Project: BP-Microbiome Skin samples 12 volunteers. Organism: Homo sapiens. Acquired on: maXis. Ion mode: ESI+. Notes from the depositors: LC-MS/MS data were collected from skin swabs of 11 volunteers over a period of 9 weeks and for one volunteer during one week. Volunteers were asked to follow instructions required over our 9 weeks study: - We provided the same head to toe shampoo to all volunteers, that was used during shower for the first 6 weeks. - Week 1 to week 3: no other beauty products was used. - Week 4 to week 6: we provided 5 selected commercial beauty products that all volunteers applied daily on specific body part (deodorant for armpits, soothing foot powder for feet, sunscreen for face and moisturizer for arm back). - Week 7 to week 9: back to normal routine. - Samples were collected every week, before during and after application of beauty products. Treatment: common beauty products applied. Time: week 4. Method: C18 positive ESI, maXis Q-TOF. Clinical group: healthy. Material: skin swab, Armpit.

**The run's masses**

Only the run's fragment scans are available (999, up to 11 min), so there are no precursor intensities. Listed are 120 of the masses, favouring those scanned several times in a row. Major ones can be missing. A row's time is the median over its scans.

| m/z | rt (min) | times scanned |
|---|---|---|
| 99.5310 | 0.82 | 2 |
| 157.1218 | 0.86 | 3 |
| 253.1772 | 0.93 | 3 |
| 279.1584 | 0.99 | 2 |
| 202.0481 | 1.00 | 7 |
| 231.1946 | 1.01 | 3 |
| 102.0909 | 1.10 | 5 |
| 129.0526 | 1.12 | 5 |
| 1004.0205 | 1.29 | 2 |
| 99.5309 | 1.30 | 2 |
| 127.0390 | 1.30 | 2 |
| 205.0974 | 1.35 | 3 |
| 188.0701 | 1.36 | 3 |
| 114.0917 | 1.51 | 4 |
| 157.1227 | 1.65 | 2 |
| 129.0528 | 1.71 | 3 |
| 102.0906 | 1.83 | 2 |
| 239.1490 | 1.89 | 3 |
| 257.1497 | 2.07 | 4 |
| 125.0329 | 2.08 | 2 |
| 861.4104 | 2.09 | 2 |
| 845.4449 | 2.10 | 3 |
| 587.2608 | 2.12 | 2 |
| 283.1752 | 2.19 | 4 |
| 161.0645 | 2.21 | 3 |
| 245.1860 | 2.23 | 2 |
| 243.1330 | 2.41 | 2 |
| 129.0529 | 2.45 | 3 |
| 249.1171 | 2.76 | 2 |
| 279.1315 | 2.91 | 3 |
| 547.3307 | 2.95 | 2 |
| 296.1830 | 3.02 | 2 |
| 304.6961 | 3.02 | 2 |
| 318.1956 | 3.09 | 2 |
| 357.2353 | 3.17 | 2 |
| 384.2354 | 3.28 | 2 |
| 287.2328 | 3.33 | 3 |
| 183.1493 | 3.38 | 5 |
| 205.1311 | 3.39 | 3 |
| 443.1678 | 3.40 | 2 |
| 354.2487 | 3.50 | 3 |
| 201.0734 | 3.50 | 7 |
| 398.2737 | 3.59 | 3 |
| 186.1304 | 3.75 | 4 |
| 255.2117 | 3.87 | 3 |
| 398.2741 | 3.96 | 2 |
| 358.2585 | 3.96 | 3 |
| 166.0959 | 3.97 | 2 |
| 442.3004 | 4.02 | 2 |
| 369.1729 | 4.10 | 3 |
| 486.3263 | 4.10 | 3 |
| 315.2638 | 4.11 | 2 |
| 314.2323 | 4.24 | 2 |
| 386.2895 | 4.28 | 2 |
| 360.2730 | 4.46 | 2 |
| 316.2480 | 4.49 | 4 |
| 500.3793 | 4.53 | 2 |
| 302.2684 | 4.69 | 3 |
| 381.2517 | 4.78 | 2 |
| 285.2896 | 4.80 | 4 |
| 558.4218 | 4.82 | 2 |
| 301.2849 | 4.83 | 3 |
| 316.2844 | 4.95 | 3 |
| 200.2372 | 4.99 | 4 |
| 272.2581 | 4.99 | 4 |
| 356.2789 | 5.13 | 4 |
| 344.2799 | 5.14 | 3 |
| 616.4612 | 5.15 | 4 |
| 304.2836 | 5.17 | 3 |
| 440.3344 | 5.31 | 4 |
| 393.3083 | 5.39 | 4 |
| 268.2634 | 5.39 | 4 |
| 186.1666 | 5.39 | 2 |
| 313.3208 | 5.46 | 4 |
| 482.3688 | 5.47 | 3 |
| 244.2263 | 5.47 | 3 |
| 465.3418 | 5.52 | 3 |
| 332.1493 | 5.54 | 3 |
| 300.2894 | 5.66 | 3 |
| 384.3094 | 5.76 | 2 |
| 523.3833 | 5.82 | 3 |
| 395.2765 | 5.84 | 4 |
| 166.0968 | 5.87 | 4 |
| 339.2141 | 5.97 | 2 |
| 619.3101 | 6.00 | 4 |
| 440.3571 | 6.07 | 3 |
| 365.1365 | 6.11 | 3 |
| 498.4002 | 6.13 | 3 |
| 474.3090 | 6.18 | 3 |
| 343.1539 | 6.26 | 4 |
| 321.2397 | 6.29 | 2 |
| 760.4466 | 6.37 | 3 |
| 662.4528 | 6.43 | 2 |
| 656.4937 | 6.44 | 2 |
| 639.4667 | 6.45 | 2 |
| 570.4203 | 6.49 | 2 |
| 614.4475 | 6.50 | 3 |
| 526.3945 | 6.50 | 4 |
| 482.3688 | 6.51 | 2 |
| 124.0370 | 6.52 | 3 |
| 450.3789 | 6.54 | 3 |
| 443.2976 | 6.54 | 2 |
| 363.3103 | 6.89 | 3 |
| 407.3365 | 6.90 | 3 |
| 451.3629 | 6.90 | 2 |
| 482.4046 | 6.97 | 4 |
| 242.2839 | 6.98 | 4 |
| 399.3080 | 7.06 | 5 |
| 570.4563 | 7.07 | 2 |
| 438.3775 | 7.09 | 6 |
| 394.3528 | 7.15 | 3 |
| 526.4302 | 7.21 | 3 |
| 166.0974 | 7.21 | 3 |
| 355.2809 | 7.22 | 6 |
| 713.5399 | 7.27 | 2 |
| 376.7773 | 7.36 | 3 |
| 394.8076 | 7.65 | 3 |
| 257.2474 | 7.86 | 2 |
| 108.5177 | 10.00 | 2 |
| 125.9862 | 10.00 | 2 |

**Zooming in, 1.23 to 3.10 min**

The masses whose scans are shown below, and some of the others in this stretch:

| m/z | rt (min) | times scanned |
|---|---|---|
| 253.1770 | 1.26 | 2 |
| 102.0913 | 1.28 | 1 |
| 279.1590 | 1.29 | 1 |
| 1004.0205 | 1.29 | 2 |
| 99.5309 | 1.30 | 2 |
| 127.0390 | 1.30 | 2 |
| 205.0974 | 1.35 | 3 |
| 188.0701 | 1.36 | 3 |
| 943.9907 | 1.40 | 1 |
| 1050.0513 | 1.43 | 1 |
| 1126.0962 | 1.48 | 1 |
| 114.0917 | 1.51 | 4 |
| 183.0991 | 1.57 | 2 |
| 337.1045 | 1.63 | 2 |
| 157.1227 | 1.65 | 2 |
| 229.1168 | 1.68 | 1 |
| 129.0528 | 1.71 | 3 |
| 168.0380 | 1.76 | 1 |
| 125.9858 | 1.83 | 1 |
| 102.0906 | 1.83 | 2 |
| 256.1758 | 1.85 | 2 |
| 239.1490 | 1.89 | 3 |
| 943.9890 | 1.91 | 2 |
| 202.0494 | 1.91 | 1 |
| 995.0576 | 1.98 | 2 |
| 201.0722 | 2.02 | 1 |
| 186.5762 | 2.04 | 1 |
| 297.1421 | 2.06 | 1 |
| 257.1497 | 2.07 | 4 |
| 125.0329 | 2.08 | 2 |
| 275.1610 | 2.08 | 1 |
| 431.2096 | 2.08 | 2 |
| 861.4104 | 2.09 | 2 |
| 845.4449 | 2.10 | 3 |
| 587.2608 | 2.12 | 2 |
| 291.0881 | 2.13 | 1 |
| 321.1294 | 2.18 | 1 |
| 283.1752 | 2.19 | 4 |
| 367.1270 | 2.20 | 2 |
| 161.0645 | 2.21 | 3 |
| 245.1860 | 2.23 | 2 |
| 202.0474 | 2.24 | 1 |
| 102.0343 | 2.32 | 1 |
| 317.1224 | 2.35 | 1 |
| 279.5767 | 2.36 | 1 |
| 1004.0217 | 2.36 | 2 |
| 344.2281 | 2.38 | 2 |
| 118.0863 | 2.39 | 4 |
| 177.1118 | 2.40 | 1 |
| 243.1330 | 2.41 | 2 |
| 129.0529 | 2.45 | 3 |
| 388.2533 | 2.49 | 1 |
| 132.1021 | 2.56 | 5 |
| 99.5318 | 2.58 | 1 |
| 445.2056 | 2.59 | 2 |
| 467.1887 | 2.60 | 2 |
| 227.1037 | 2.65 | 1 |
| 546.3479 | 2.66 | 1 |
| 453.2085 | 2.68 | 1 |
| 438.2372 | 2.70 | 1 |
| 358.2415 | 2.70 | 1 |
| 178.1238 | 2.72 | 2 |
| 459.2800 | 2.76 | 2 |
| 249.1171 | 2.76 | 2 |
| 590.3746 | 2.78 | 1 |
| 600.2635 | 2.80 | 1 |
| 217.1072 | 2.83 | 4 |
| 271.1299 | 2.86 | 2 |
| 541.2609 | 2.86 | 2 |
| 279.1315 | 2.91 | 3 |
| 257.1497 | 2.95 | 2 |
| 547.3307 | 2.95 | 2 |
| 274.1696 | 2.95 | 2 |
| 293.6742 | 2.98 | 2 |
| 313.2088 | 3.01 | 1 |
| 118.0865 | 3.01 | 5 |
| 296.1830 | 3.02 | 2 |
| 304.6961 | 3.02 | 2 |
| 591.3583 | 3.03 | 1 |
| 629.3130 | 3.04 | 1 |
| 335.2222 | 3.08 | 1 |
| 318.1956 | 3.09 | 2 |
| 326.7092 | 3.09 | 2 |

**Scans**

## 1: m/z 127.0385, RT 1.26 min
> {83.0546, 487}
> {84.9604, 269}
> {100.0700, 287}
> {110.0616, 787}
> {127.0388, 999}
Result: Tentative composition C6H7O3+. This scan alone may not settle the call.

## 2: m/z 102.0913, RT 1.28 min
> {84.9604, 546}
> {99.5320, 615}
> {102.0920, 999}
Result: Tentative composition C5H12NO+. This scan alone may not settle the call.

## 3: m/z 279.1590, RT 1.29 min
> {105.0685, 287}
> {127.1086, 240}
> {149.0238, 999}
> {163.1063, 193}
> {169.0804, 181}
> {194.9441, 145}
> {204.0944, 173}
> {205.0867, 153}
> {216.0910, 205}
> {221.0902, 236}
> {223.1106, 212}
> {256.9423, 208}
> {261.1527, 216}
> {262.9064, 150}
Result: [M+H]+ of C16H22O4; a weak lead is Dibutyl phthalate, CCCCOC(=O)c1ccccc1C(=O)OCCCC or something close to it.

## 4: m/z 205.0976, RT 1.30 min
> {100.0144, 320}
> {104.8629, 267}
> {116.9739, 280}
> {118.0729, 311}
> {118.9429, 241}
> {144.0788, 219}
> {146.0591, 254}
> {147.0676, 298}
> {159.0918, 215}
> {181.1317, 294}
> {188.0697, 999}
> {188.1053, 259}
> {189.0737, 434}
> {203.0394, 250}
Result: C11H13N2O2+; most likely C11H12N2O2 as [M+H]+. No structure assigned. Some main peaks are unassigned, so the spectrum may be mixed.

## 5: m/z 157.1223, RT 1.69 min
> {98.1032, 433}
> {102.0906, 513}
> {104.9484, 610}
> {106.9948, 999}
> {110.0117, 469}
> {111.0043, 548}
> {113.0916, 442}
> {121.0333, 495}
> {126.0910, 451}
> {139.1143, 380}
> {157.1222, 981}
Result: Tentative composition C9H17O2+. Some main peaks are unassigned, so the spectrum may be mixed.

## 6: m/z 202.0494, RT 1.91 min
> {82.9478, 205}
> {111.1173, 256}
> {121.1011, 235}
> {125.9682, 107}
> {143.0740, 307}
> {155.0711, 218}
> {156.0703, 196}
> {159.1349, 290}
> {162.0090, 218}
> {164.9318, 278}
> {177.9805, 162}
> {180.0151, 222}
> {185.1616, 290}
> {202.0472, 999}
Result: Tentative composition C9H9NNaO3+. This ion alone may not settle the call. Some main peaks are unassigned, so the spectrum may be mixed.

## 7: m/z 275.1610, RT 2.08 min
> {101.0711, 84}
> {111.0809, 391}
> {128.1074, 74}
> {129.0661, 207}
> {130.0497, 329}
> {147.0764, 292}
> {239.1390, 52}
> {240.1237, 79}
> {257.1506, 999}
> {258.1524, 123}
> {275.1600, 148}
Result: C12H23N2O5+; most likely C12H22N2O5 as [M+H]+. No structure assigned. Likely class: Carboxylic acids and derivatives.
Assigned peaks:
101.0711 = C4H9N2O+
111.0809 = C7H11O+
128.1074 = C7H14NO+
129.0661 = C5H9N2O2+
130.0497 = C5H8NO3+
147.0764 = C5H11N2O3+
239.1390 = C12H19N2O3+ (2 H2O lost)
240.1237 = C12H18NO4+ (H2O + NH3 lost)
257.1506 = C12H21N2O4+ (H2O lost)
275.1600 = C12H23N2O5+ precursor

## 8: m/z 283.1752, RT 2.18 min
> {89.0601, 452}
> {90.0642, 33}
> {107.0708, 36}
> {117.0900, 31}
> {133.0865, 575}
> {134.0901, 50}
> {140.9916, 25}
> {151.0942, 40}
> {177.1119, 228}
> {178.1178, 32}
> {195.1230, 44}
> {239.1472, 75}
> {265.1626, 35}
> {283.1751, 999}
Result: C12H26O7, [M+H]+: Hexaethylene glycol or an isomer (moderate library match). C(COCCOCCO)OCCOCCOCCO.
Assigned peaks:
89.0601 = C4H9O2+
133.0865 = C6H13O3+
177.1119 = C8H17O4+
195.1230 = C8H19O5+ (C4H8O2 lost)
239.1472 = C10H23O6+ (C2H4O lost)
283.1751 = C12H27O7+ precursor

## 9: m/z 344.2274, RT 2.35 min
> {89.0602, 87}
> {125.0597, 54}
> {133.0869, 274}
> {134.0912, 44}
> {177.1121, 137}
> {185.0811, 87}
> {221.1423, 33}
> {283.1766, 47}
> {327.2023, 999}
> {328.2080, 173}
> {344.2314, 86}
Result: Best structure, with high confidence: heptaethylene glycol, OCCOCCOCCOCCOCCOCCOCCO (C14H30O8, [M+NH4]+). Likely class: Organooxygen compounds.
Possible structures for C14H30O8 [M+NH4]+ (probability):
0.93 heptaethylene glycol, OCCOCCOCCOCCOCCOCCOCCO
0.07 not listed
Assigned peaks:
89.0602 = C4H9O2+ (piece *CCOCCO)
125.0597 = C7H9O2+
133.0869 = C6H13O3+ (piece *CCOCCOCCO)
177.1121 = C8H17O4+ (piece *CCOCCOCCOCCO)
185.0811 = C9H13O4+
283.1766 = C12H27O7+ (piece *OCCOCCOCCOCCOCCOCCO)
327.2023 = C14H31O8+ (NH3 lost)
344.2314 = C14H34NO8+ precursor

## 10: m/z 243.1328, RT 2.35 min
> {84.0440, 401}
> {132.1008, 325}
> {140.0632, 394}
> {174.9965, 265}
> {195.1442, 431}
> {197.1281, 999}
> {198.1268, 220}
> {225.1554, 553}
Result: Composition C11H19N2O4+; not identified further. This scan alone may not settle the call.

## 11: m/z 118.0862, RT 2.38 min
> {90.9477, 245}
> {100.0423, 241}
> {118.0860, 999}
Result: Tentative composition C5H12NO2+. This scan alone may not settle the call.

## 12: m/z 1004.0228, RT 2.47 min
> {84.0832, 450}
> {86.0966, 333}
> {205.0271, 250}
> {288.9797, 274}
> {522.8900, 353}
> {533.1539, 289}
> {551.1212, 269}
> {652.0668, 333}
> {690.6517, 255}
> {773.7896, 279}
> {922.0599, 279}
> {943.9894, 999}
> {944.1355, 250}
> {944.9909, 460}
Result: By mass alone: 86.0966 C5H12N+.

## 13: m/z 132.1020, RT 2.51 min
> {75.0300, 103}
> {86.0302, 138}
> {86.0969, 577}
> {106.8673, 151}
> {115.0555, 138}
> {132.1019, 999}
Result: C6H14NO2+; most likely C6H13NO2 as [M+H]+. No structure assigned.
Assigned peaks:
86.0969 = C5H12N+ (CH2O2 lost)
132.1019 = C6H14NO2+ precursor

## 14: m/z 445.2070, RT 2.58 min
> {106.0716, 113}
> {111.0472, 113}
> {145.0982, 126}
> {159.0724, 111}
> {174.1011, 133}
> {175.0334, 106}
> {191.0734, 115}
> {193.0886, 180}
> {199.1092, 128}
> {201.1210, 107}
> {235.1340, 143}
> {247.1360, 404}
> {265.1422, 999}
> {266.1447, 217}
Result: C21H33O10+; most likely C21H32O10 as [M+H]+. No structure assigned. Some main peaks are unassigned, so the spectrum may be mixed.

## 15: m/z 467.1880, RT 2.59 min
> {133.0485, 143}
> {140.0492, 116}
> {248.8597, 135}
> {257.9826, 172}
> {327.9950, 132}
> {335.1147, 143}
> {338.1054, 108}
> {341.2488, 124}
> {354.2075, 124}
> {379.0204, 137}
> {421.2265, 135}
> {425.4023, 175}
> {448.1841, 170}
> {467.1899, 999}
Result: Comes out with scan 14, and the two masses fit one molecule, C21H32O10, as [M+H]+ there and [M+Na]+ here. The ion is then C21H32NaO10+.

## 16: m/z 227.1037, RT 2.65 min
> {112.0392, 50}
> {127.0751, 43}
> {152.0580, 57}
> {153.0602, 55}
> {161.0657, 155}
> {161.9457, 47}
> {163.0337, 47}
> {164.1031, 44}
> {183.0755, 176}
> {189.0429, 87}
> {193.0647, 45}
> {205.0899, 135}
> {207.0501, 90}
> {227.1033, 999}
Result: By mass alone: 112.0392 C5H6NO2+.

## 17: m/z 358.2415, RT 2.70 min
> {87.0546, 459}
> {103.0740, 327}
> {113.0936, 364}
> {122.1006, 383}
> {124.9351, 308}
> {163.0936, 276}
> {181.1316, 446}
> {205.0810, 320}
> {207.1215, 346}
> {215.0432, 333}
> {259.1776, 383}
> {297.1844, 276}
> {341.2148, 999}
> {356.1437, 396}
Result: Losses from the precursor: NH3 to 341.2148. By mass alone: 87.0546 C3H7N2O+.

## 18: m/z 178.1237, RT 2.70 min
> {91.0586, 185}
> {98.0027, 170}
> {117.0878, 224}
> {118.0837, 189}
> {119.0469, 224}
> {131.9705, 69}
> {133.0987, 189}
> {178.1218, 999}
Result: Tentative composition C11H16NO+. This spectrum alone may not be enough to confirm it. Some main peaks are unassigned, so the spectrum may be mixed.

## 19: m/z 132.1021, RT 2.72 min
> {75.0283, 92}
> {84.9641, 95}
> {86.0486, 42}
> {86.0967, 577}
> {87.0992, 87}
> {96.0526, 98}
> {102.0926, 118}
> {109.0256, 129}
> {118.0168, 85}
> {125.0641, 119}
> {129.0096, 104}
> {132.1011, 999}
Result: C6H14NO2+; most likely C6H13NO2 as [M+H]+. No structure assigned.

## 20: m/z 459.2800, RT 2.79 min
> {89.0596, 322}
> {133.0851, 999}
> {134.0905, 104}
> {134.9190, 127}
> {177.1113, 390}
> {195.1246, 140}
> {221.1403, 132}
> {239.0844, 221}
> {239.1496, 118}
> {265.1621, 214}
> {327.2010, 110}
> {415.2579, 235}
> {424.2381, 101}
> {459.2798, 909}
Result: [M+H]+ of C20H42O11, probably decaethylene glycol, OCCOCCOCCOCCOCCOCCOCCOCCOCCOCCO. Likely class: Organooxygen compounds.
Possible structures for C20H42O11 [M+H]+ (probability):
0.83 decaethylene glycol, OCCOCCOCCOCCOCCOCCOCCOCCOCCOCCO
0.17 not listed
Assigned peaks:
89.0596 = C4H9O2+ (piece *CCOCCO)
133.0851 = C6H13O3+ (piece *CCOCCOCCO)
177.1113 = C8H17O4+ (piece *CCOCCOCCOCCO)
239.1496 = C10H23O6+ (piece *OCCOCCOCCOCCOCCO)
265.1621 = C12H25O6+ (piece *CCOCCOCCOCCOCCOCCO)
327.2010 = C14H31O8+ (piece *OCCOCCOCCOCCOCCOCCOCCO)
459.2798 = C20H43O11+ precursor

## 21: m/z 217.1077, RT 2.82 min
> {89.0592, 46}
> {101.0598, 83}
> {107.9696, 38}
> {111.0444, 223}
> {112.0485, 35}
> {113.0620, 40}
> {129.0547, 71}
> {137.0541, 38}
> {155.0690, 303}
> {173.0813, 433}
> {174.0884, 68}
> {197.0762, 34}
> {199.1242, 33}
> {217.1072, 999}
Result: Tentative composition C10H17O5+.
Possible structures (probability):
0.09 Lactone G (AA-DEG), O=C1CCCCC(=O)OCCOCCO1 as [M+H]+
0.03 bis(2-hydroxyethyl) hexanedioate, O=C(CCCCC(=O)OCCO)OCCO as [M+H-H2O]+
0.88 not listed
Assigned peaks:
89.0592 = C4H9O2+
101.0598 = C5H9O2+
111.0444 = C6H7O2+
129.0547 = C6H9O3+ (C4H8O2 lost)
155.0690 = C8H11O3+ (C2H6O2 lost)
173.0813 = C8H13O4+ (C2H4O lost)
217.1072 = C10H17O5+ precursor

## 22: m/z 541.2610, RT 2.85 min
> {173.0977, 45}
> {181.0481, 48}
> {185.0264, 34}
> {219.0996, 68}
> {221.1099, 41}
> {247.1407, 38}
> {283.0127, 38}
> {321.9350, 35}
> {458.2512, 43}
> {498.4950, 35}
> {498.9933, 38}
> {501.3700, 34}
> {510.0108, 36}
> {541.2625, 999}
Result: Tentative composition C22H46KO12+. This ion alone may not settle the call.

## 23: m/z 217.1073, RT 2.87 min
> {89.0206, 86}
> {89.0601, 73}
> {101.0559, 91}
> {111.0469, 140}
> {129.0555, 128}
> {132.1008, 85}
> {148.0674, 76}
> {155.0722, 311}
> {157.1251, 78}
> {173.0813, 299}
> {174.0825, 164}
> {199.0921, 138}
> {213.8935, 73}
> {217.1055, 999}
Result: Tentative composition C9H14N4NaO+.

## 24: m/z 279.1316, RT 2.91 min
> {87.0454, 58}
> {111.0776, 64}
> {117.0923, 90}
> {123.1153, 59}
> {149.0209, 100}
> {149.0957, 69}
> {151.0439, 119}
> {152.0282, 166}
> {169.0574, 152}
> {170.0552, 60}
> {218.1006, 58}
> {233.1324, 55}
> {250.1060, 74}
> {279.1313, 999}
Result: C12H20N2NaO4+; most likely C12H20N2O4 as [M+Na]+. No structure assigned. Likely class: Carboxylic acids and derivatives. This scan alone may not settle the call.
Assigned peaks:
87.0454 = C4H7O2+
111.0776 = C5H12NaO+
117.0923 = C6H13O2+
149.0209 = C6H6NaO3+
149.0957 = C10H13O+
169.0574 = C5H10N2NaO3+
250.1060 = C11H17NNaO4+ (CH3N lost)
279.1313 = C12H20N2NaO4+ precursor

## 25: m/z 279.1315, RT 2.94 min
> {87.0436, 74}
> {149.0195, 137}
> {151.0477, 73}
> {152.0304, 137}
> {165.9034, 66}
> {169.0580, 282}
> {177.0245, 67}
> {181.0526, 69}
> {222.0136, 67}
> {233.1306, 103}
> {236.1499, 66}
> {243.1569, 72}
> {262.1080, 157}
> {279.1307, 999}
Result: C12H20N2NaO4+; most likely C12H20N2O4 as [M+Na]+. No structure assigned. Likely class: Carboxylic acids and derivatives. This scan alone may not settle the call.
Assigned peaks:
87.0436 = C4H7O2+
149.0195 = C6H6NaO3+
151.0477 = C5H8N2NaO2+
152.0304 = C5H7NNaO3+
169.0580 = C5H10N2NaO3+
279.1307 = C12H20N2NaO4+ precursor

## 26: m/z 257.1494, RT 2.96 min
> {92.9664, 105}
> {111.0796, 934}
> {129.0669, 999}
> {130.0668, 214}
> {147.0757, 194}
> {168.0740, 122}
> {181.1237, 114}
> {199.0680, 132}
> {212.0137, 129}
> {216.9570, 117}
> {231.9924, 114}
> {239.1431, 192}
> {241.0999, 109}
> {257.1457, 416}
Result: Elutes with scan 24, and the two masses fit one molecule, C12H20N2O4, as [M+Na]+ there and [M+H]+ here. The ion is then C12H21N2O4+.
Possible structures for C12H20N2O4 [M+H]+ (probability):
0.12 N(2)-[(2E)-3-methylhex-2-enoyl]-glutamine, CCCC(C)=CC(=O)NC(CCC(N)=O)C(=O)O
0.09 5-amino-2-(hept-2-enoylamino)-5-oxopentanoic acid, CCCCC=CC(=O)NC(CCC(N)=O)C(=O)O (in silico)
0.79 not listed
Assigned peaks:
111.0796 = C7H11O+
129.0669 = C5H9N2O2+
147.0757 = C5H11N2O3+
181.1237 = C11H17O2+ (CH4N2O2 lost)

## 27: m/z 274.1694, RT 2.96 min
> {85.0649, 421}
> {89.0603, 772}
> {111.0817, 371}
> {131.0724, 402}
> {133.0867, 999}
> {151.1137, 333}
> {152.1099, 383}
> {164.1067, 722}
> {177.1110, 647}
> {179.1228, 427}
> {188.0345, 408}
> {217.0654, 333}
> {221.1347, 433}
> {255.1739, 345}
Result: By mass alone: 111.0817 C7H11O+.

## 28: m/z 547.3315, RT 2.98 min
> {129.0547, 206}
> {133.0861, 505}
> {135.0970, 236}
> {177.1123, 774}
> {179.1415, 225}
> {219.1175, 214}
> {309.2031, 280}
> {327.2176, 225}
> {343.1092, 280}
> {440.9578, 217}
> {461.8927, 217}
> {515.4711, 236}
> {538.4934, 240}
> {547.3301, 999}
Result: [M+H]+ of C24H50O13, probably dodecaethylene glycol, OCCOCCOCCOCCOCCOCCOCCOCCOCCOCCOCCOCCO. Some main peaks are unassigned, so the spectrum may be mixed.

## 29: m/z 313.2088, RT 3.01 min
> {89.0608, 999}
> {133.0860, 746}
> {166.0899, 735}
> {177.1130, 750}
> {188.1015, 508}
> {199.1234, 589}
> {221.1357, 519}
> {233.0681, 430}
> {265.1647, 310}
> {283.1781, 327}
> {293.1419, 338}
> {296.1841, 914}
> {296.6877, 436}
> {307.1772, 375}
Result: By mass alone: 89.0608 C4H9O2+.

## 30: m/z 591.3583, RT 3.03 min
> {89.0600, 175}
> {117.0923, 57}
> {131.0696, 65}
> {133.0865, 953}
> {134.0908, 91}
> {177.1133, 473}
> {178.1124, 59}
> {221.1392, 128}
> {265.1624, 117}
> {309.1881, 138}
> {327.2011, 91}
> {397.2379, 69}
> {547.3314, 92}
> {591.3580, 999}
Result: [M+H]+ of C26H54O14, probably HO-PEG13-OH, OCCOCCOCCOCCOCCOCCOCCOCCOCCOCCOCCOCCOCCO. Likely class: Organooxygen compounds.
Possible structures for C26H54O14 [M+H]+ (probability):
0.89 HO-PEG13-OH, OCCOCCOCCOCCOCCOCCOCCOCCOCCOCCOCCOCCOCCO
0.11 not listed
Assigned peaks:
89.0600 = C4H9O2+ (piece *CCOCCO)
117.0923 = C6H13O2+
131.0696 = C6H11O3+
133.0865 = C6H13O3+ (piece *CCOCCOCCO)
177.1133 = C8H17O4+ (piece *CCOCCOCCOCCO)
221.1392 = C10H21O5+ (piece *CCOCCOCCOCCOCCO)
265.1624 = C12H25O6+ (piece *CCOCCOCCOCCOCCOCCO)
309.1881 = C14H29O7+ (piece *CCOCCOCCOCCOCCOCCOCCO)
327.2011 = C14H31O8+ (piece *OCCOCCOCCOCCOCCOCCOCCO)
547.3314 = C24H51O13+ (C2H4O lost)
591.3580 = C26H55O14+ precursor

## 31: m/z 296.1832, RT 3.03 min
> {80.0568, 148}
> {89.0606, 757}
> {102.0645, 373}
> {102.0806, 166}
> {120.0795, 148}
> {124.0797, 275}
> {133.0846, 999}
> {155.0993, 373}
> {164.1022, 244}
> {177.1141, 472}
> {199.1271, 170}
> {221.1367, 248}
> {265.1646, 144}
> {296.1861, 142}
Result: By mass alone: 89.0606 C4H9O2+. Candidate ion formulas, none certain: C16H26NO4+, score 0.11.

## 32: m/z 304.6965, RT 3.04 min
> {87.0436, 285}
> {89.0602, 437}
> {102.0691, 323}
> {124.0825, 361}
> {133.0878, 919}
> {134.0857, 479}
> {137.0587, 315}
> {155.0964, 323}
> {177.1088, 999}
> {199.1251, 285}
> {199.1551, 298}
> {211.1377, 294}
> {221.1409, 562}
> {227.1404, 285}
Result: By mass alone: 89.0602 C4H9O2+, 87.0436 C4H7O2+.

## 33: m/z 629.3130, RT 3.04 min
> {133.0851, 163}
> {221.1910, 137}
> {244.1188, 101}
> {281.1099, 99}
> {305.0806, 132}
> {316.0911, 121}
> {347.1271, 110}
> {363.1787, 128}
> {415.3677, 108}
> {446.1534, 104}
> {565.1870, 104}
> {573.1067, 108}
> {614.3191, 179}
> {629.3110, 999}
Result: Elutes with scan 30, and the two masses fit one molecule, C26H54O14, as [M+H]+ there and [M+K]+ here. The ion is then C26H54KO14+.

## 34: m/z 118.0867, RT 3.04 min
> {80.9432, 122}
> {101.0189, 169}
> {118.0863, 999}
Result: Tentative composition C5H12NO2+. This scan alone may not settle the call.

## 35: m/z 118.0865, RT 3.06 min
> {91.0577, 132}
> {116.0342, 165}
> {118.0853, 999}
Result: Tentative composition C5H12NO2+. This scan alone may not settle the call.

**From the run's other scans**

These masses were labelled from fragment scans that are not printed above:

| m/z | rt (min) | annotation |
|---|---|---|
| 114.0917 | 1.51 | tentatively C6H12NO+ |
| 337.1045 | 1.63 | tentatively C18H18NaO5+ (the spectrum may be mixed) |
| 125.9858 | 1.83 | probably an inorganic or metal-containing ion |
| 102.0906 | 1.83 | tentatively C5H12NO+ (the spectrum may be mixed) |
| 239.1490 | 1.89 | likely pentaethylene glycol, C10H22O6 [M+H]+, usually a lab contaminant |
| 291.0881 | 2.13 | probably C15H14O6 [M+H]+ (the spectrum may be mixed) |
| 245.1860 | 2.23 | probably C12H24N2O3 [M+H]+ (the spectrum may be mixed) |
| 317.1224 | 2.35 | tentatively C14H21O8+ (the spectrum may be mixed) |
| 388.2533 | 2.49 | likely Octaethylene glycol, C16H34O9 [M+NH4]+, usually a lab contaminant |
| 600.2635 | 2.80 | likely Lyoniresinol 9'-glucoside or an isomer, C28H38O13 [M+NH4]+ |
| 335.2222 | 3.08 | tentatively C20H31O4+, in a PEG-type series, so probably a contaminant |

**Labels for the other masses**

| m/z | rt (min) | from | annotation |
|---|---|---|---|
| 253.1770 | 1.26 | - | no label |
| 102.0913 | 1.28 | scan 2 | tentatively C5H12NO+ |
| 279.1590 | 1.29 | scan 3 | tentatively Dibutyl phthalate or an isomer, C16H22O4 [M+H]+, usually a lab contaminant |
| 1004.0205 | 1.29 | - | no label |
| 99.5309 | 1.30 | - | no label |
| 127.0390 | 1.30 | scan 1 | tentatively C6H7O3+ |
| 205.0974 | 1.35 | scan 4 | probably C11H12N2O2 [M+H]+ (the spectrum may be mixed) |
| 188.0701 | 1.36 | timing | probably [M+H-NH3]+ of the molecule that gives 205.0974 (C11H12N2O2) |
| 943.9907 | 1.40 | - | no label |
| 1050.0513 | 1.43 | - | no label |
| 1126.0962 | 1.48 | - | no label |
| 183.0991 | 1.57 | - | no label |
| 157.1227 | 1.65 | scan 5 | tentatively C9H17O2+ (the spectrum may be mixed) |
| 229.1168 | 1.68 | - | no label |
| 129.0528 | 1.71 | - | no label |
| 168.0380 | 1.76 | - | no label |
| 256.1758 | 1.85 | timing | probably [M+NH4]+ of the molecule that gives 239.1490 (likely pentaethylene glycol), usually a lab contaminant |
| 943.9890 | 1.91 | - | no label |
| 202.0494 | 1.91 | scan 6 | tentatively C9H9NNaO3+ (the spectrum may be mixed) |
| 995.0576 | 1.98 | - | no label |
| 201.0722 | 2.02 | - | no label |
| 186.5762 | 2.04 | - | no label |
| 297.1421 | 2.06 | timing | probably [M+Na]+ of the molecule that gives 275.1610 (C12H22N2O5) |
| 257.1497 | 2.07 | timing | probably [M+H-H2O]+ of the molecule that gives 275.1610 (C12H22N2O5) |
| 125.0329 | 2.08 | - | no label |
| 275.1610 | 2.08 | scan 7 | probably C12H22N2O5 [M+H]+ |
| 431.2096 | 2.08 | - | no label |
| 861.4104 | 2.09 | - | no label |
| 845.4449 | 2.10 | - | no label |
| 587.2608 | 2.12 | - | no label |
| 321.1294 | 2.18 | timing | probably [M+K]+ of the molecule that gives 283.1752 (tentatively Hexaethylene glycol or an isomer), usually a lab contaminant |
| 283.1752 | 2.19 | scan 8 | tentatively Hexaethylene glycol or an isomer, C12H26O7 [M+H]+, usually a lab contaminant |
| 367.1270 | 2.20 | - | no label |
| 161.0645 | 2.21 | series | likely a PEG-type polymer or detergent, in a series with steps of C2H4O |
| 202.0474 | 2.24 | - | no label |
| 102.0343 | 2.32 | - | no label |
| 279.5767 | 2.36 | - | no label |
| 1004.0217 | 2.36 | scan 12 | no label |
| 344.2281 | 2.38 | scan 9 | heptaethylene glycol, C14H30O8 [M+NH4]+, usually a lab contaminant |
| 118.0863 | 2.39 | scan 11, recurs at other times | tentatively C5H12NO2+ (perhaps background, or a peak's tail) |
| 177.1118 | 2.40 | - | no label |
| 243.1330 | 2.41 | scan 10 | probably C11H19N2O4+ |
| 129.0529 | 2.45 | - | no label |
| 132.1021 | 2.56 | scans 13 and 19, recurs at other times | probably C6H13NO2 [M+H]+ (perhaps background, or a peak's tail) |
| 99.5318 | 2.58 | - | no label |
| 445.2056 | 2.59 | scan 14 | probably C21H32O10 [M+H]+ (the spectrum may be mixed) |
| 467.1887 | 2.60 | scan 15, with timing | probably [M+Na]+ of the molecule that gives 445.2056 (C21H32O10) |
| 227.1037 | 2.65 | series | likely a PEG-type polymer or detergent, in a series with steps of C2H4O |
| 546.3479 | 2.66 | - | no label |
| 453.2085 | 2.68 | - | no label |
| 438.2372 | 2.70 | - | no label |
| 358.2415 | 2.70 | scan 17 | no label |
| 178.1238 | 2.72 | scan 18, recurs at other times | tentatively C11H16NO+ (the spectrum may be mixed) (perhaps background, or a peak's tail) |
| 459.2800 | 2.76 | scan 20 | likely decaethylene glycol, C20H42O11 [M+H]+, usually a lab contaminant |
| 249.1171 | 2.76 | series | likely a PEG-type polymer or detergent, in a series with steps of C2H4O |
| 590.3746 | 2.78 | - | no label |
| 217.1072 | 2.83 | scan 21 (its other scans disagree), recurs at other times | tentatively C10H17O5+ (perhaps background, or a peak's tail) |
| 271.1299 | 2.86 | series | likely a PEG-type polymer or detergent, in a series with steps of C2H4O |
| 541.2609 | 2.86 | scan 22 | tentatively C22H46KO12+ |
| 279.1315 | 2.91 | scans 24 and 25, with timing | probably [M+Na]+ of the molecule that gives 257.1497 (C12H20N2O4) |
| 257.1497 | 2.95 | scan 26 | probably C12H20N2O4 [M+H]+ |
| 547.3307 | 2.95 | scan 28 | likely dodecaethylene glycol, C24H50O13 [M+H]+ (the spectrum may be mixed), usually a lab contaminant |
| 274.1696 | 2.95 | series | likely a PEG-type polymer or detergent, in a series with steps of C2H4O |
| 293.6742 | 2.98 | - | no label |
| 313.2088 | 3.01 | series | likely a PEG-type polymer or detergent, in a series with steps of C2H4O |
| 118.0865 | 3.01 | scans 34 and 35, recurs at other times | tentatively C5H12NO2+ (perhaps background, or a peak's tail) |
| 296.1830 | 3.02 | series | likely a PEG-type polymer or detergent, in a series with steps of C2H4O |
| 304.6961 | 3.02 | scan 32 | no label |
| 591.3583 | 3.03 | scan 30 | likely HO-PEG13-OH, C26H54O14 [M+H]+, usually a lab contaminant |
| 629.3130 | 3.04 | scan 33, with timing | probably [M+K]+ of the molecule that gives 591.3583 (likely HO-PEG13-OH), usually a lab contaminant |
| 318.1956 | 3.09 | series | likely a PEG-type polymer or detergent, in a series with steps of C2H4O |
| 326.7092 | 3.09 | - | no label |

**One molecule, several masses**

- At 1.35 min, 2 masses probably come from one molecule, C11H12N2O2: 205.0974 [M+H]+ and 188.0701 [M+H-NH3]+.
- At 1.89 min, 2 masses probably come from one molecule, likely pentaethylene glycol (C10H22O6), usually a lab contaminant: 239.1490 [M+H]+ and 256.1758 [M+NH4]+.
- At 2.08 min, 3 masses probably come from one molecule, C12H22N2O5: 275.1610 [M+H]+, 297.1421 [M+Na]+ and 257.1497 [M+H-H2O]+.
- At 2.19 min, 2 masses probably come from one molecule, tentatively Hexaethylene glycol or an isomer (C12H26O7), usually a lab contaminant: 283.1752 [M+H]+ and 321.1294 [M+K]+.
- At 2.59 min, 2 masses probably come from one molecule, C21H32O10: 445.2056 [M+H]+ and 467.1887 [M+Na]+.
- At 2.95 min, 2 masses probably come from one molecule, C12H20N2O4: 257.1497 [M+H]+ and 279.1315 [M+Na]+.
- At 3.03 min, 2 masses probably come from one molecule, likely HO-PEG13-OH (C26H54O14), usually a lab contaminant: 591.3583 [M+H]+ and 629.3130 [M+K]+.